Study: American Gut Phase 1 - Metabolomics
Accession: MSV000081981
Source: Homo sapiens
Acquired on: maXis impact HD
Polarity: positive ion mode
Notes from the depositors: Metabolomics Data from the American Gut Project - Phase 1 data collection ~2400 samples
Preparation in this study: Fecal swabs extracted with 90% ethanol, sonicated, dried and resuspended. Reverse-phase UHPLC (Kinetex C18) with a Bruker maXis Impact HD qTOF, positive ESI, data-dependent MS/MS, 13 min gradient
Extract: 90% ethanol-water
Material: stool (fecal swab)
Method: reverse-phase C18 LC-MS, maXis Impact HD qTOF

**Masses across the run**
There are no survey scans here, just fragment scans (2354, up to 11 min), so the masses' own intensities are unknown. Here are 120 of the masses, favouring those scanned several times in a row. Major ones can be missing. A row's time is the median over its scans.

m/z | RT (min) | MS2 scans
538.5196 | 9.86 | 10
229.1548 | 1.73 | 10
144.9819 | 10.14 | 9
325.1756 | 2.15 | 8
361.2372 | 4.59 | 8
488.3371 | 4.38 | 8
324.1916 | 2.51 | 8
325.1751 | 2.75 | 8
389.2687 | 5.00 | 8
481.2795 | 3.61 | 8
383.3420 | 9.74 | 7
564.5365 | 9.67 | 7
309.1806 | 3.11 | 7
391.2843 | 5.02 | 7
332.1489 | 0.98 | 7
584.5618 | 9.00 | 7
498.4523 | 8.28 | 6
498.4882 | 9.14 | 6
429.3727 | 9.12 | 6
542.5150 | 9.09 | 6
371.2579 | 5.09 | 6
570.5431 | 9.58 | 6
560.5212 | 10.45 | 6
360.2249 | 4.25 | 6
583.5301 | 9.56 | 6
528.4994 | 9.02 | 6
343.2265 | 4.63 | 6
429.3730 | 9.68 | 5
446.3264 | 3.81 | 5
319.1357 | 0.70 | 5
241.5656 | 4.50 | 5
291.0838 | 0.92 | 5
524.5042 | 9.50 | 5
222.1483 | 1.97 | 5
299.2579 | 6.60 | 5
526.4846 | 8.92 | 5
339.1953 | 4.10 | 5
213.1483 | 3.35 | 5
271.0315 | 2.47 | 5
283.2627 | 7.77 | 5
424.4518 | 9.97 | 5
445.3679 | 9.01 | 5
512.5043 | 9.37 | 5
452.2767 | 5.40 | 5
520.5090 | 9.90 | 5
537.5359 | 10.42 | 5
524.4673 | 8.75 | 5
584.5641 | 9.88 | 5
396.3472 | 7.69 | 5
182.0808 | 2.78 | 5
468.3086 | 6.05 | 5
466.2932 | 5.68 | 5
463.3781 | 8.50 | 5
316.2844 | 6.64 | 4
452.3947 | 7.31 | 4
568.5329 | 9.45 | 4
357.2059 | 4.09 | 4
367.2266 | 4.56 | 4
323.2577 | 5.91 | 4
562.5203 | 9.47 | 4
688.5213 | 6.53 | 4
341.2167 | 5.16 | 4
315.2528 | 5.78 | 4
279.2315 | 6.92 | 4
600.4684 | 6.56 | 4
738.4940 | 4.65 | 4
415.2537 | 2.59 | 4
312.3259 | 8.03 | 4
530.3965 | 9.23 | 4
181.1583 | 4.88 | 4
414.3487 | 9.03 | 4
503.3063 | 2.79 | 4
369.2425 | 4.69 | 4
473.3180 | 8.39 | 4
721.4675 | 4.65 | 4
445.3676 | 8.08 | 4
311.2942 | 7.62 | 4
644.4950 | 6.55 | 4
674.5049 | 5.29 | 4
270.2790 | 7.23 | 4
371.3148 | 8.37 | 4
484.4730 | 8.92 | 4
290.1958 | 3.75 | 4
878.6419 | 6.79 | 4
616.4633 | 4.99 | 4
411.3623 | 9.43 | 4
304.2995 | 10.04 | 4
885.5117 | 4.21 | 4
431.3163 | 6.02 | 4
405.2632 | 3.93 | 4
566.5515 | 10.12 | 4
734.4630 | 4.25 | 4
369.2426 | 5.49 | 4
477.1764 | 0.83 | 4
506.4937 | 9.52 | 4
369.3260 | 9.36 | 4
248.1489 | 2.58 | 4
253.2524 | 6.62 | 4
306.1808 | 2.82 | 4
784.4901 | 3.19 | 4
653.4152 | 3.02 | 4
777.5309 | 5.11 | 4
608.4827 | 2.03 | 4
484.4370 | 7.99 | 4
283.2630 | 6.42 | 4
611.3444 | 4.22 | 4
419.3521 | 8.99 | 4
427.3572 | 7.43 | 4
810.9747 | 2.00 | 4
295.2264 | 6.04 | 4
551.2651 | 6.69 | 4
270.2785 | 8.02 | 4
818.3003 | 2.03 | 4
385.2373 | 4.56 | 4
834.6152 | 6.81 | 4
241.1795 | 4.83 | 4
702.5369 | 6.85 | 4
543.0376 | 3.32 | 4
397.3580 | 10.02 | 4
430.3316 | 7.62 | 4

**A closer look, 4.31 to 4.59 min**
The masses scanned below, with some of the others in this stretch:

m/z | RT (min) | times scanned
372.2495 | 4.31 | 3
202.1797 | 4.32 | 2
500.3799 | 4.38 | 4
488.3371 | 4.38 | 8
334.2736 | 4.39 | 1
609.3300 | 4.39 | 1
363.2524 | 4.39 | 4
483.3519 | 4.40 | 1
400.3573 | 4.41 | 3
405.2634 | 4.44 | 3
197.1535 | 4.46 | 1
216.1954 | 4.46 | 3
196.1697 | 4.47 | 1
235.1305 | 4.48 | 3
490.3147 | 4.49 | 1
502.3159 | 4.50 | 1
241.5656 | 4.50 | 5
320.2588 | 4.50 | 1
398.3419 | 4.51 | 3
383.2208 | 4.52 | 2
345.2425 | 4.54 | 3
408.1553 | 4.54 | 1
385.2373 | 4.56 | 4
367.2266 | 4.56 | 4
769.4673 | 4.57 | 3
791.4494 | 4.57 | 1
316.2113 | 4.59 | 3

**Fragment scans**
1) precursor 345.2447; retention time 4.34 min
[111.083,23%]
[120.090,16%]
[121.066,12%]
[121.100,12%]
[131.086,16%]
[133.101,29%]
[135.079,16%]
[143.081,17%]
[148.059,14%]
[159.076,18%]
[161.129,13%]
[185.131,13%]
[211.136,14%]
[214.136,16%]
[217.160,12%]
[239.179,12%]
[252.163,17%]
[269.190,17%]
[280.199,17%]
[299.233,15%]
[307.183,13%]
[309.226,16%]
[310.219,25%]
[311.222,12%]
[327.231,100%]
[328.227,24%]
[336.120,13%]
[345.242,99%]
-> Small ions: 143.081 C6H11N2O2+, 133.101 C10H13+.

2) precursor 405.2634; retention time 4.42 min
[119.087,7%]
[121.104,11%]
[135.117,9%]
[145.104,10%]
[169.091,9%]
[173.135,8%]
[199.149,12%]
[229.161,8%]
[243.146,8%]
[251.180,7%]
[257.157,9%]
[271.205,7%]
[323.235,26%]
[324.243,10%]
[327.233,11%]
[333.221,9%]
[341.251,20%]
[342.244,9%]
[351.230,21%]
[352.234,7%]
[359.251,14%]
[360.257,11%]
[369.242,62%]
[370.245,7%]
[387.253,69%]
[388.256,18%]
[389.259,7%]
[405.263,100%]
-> Ion formula C24H37O5+; adduct and structure open. A better scan would help confirm this.

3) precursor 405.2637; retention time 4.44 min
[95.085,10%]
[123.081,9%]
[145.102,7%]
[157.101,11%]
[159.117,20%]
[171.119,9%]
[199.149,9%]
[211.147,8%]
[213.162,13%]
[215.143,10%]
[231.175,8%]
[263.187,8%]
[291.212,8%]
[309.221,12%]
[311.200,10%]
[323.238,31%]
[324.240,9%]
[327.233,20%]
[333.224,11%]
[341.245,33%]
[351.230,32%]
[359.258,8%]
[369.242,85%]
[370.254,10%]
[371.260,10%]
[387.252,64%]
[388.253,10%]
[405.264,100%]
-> Likely formula C24H36O5 ([M+H]+, ion C24H37O5+). Estimated probability 0.72.
Ranked candidates for C24H36O5 [M+H]+:
2beta,3beta-Dihydroxy-6-oxo-5alpha-chol-7-en-24-oic acid, CC(CCC(=O)O)C1CCC2C3=CC(=O)C4CC(O)C(O)CC4(C)C3CCC21C 0.14
3alpha-Hydroxy-11,12-dioxo-5beta-cholan-24-oic Acid, CC(CCC(=O)O)C1CCC2C3CCC4CC(O)CCC4(C)C3C(=O)C(=O)C12C 0.06
3alpha,11-Dihydroxy-12-oxo-5beta-chol-9(11)-en-24-oic Acid, CC(CCC(=O)O)C1CCC2C3CCC4CC(O)CCC4(C)C3=C(O)C(=O)C12C 0.04
3alpha-Hydroxy-1,7-dioxo-5beta-cholan-24-oic Acid, CC(CCC(=O)O)C1CCC2C3C(=O)CC4CC(O)CC(=O)C4(C)C3CCC12C 0.04
none of these 0.72
Peak assignments:
95.085 C7H11+
145.102 C11H13+
157.101 C12H13+
159.117 C12H15+
215.143 C15H19O+
291.212 C22H27+
309.221 C22H29O+
311.200 C21H27O2+
323.238 C23H31O+
351.230 C24H31O2+ (loss of 3 H2O)
359.258 C23H35O3+ (loss of CH2O2)
369.242 C24H33O3+ (loss of 2 H2O)
387.252 C24H35O4+ (loss of H2O)
405.264 C24H37O5+ precursor

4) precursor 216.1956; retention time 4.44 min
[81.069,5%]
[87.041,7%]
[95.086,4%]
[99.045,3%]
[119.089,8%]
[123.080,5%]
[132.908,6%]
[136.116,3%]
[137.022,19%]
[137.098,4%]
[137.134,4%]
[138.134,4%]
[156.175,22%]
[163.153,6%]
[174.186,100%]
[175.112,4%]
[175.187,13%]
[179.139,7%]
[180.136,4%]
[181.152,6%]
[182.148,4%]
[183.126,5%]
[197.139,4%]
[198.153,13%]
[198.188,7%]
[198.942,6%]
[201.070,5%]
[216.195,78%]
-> Likely formula C12H25NO2 ([M+H]+, ion C12H26NO2+). Estimated probability 0.84.
Ranked candidates for C12H25NO2 [M+H]+:
CC(=O)NCCCCCCCCCCO (in silico) 0.11
none of these 0.89
Peak assignments:
81.069 C6H9+
95.086 C7H11+
174.186 C10H24NO+ (loss of C2H2O)
216.195 C12H26NO2+ precursor

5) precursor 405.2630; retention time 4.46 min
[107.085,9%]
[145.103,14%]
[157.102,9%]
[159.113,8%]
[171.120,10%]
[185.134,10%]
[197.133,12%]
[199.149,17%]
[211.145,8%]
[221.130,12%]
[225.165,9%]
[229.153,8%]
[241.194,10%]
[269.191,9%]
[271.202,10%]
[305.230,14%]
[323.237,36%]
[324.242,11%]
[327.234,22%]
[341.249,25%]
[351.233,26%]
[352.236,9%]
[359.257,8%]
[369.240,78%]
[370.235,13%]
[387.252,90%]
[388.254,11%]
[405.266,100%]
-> Neutral losses: H2O to 387.252. Small ions: 107.085 C8H11+. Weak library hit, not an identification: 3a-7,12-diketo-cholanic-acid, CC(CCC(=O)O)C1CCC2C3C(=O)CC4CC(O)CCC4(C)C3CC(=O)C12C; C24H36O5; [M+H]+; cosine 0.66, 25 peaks.

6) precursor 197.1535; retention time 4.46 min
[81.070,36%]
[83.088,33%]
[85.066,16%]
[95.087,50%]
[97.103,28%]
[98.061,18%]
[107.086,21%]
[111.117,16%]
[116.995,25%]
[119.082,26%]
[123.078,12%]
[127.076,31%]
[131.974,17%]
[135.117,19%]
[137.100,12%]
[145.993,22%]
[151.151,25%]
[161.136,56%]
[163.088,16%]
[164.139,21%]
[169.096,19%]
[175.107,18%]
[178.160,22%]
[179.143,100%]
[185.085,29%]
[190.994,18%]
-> Ion formula C12H21O2+; adduct and structure open.

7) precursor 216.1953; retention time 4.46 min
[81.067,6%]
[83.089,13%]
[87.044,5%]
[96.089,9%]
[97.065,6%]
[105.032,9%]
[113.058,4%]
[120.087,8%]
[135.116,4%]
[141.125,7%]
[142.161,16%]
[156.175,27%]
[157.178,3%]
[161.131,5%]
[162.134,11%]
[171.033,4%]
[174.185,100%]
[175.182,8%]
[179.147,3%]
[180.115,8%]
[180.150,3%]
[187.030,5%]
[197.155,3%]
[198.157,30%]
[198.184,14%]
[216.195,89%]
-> Likely formula C12H25NO2 ([M+H]+, ion C12H26NO2+). Estimated probability 0.98.
Ranked candidates for C12H25NO2 [M+H]+:
CC(=O)NCCCCCCCCCCO (in silico) 0.13
none of these 0.87
Peak assignments:
87.044 C4H7O2+
97.065 C6H9O+
135.116 C10H15+
156.175 C10H22N+ (loss of C2H4O2)
174.185 C10H24NO+ (loss of C2H2O)
216.195 C12H26NO2+ precursor

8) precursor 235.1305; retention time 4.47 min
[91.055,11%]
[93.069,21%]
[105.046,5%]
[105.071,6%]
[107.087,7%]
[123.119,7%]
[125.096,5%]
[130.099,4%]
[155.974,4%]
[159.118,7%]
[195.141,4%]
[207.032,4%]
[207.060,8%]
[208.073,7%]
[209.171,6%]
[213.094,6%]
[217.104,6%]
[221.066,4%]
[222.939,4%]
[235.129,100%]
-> Ion formula C12H20NaO3+; adduct and structure open. Possibly formed in the source.

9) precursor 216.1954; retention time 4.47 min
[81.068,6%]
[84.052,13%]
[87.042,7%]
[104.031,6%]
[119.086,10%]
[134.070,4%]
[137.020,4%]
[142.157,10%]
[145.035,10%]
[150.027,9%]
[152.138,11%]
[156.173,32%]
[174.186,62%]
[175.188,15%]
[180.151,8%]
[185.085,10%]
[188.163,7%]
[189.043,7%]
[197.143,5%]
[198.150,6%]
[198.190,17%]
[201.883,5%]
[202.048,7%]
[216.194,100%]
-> Neutral losses: C2H2O to 174.186, C2H4O2 to 156.173. Small ions: 174.186 C10H24NO+.

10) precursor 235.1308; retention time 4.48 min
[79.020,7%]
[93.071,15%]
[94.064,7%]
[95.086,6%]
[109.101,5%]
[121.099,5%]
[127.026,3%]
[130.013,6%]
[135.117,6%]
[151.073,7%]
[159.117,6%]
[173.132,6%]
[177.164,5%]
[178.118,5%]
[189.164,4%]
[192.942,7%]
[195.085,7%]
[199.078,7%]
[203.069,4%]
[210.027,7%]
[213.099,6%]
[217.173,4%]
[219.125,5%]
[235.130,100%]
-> Ion formula probably C12H20NaO3+. Possibly formed in the source.

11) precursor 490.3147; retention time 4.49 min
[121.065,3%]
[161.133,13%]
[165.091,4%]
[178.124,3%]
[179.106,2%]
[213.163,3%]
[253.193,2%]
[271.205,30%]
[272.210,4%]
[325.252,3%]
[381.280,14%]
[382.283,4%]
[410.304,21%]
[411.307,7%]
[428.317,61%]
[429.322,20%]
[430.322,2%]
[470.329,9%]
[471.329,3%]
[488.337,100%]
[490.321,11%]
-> Ion formula C28H44NO6+; adduct and structure open. A better scan would help confirm this.

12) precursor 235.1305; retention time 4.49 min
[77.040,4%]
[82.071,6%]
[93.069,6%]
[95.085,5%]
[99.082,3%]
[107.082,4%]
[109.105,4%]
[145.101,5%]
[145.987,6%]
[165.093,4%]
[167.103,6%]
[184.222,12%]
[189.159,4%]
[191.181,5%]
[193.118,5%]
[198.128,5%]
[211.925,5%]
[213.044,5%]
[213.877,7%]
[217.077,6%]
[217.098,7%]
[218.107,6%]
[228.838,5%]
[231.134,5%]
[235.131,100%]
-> Ion formula probably C12H20NaO3+. Another ion of the same compound would help confirm this.

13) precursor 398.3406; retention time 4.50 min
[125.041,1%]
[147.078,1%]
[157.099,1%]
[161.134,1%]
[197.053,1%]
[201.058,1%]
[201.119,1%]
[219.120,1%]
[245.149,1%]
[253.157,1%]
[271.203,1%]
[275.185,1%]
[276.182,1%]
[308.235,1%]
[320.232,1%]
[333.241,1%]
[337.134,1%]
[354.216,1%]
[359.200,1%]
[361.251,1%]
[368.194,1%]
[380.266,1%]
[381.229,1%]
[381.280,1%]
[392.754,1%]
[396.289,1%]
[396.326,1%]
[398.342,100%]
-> Ion formula probably C27H44NO+. A better scan would help confirm this.

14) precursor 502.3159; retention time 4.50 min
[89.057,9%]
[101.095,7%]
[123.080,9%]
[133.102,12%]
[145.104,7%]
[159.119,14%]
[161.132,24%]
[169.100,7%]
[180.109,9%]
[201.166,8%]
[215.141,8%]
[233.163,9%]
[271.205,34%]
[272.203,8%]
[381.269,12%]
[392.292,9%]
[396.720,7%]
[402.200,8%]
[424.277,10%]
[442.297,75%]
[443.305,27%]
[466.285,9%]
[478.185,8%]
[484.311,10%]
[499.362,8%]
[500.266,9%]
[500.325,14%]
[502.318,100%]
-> Ion formula probably C29H44NO6+.

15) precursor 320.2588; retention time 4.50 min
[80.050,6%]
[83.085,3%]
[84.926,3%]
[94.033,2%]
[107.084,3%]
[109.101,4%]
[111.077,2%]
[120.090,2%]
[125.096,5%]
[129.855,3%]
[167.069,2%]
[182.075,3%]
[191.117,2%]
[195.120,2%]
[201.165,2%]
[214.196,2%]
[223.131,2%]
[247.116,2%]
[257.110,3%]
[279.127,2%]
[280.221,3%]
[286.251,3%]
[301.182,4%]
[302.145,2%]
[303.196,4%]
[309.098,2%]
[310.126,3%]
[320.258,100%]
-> Ion formula probably C20H34NO2+.

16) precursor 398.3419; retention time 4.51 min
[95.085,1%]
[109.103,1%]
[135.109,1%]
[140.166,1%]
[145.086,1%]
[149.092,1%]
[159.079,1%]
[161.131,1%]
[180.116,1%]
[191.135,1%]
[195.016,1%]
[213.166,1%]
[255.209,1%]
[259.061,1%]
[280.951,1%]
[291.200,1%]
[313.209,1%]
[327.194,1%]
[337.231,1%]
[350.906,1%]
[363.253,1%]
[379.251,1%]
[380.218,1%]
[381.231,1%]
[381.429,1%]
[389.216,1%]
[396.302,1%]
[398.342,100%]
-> Ion formula C27H44NO+; adduct and structure open. A better scan would help confirm this.

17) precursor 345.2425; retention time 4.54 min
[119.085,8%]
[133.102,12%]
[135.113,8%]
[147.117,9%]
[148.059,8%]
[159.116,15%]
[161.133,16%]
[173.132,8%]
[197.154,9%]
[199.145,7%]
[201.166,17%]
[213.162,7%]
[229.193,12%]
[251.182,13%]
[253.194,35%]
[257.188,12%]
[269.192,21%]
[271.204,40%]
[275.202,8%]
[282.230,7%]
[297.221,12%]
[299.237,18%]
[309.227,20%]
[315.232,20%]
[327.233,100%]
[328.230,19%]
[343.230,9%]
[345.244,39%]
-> Ion formula C22H33O3+; adduct and structure open. Estimated probability 0.99.
Peak assignments:
119.085 C9H11+
133.102 C10H13+
147.117 C11H15+
161.133 C12H17+
173.132 C13H17+
197.154 C12H21O2+
213.162 C16H21+
253.194 C19H25+ (loss of C3H8O3)
297.221 C21H29O+ (loss of CH4O2)
299.237 C21H31O+ (loss of CH2O2)
315.232 C21H31O2+ (loss of CH2O)
327.233 C22H31O2+ (loss of H2O)
345.244 C22H33O3+ precursor

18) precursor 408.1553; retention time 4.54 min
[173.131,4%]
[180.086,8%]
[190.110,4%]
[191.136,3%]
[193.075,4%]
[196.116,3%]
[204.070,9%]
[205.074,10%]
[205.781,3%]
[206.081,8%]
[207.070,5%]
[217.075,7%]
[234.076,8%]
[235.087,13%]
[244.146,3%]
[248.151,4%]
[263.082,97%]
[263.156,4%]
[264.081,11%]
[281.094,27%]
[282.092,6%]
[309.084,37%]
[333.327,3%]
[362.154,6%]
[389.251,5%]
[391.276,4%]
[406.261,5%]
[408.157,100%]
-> Likely formula C22H21N3O5 ([M+H]+, ion C22H22N3O5+). Estimated probability 0.87.
Ranked candidates for C22H21N3O5 [M+H]+:
CC(C)C(NC(=O)c1cc2c([nH]c3ccccc32)c(-c2ccc(CO)o2)n1)C(=O)O (in silico) 0.23
none of these 0.77
Peak assignments:
180.086 C6H14NO5+
205.074 C11H11NO3+•
206.081 C11H12NO3+
217.075 C15H9N2+
234.076 C12H12NO4+
235.087 C15H11N2O+
263.082 C16H11N2O2+
281.094 C19H11N3+•
282.092 C20H12NO+
408.157 C22H22N3O5+ precursor

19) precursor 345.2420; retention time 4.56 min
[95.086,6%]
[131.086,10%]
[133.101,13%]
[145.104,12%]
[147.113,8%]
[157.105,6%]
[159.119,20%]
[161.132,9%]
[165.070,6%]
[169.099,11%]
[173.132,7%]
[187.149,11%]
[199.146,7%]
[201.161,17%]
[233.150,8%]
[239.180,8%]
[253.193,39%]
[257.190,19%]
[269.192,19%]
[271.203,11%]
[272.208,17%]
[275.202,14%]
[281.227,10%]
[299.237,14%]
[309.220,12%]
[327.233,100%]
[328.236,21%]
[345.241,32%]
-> Ion formula C22H33O3+; adduct and structure open.

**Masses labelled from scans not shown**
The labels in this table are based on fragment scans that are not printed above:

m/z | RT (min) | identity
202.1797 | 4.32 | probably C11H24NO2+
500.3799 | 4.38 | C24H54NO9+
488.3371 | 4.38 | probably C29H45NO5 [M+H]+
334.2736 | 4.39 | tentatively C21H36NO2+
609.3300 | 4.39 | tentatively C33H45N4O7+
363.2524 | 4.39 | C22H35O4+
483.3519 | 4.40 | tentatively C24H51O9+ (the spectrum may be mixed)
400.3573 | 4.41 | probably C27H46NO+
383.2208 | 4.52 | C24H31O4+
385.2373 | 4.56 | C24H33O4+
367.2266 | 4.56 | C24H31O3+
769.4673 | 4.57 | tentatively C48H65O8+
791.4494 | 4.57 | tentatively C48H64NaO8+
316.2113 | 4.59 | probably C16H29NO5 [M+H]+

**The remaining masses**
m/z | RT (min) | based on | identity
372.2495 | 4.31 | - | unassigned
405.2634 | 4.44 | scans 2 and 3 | probably C24H36O5 [M+H]+
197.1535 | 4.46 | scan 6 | probably C12H21O2+
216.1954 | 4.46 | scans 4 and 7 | probably C12H25NO2 [M+H]+
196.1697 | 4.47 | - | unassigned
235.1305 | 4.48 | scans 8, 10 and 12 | probably C12H20NaO3+
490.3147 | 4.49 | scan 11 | probably C28H44NO6+
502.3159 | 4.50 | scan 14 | tentatively C29H44NO6+
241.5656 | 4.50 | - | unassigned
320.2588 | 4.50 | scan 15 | tentatively C20H34NO2+
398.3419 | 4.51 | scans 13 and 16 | tentatively C27H44NO+
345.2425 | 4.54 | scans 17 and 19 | C22H33O3+
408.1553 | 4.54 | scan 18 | probably C22H21N3O5 [M+H]+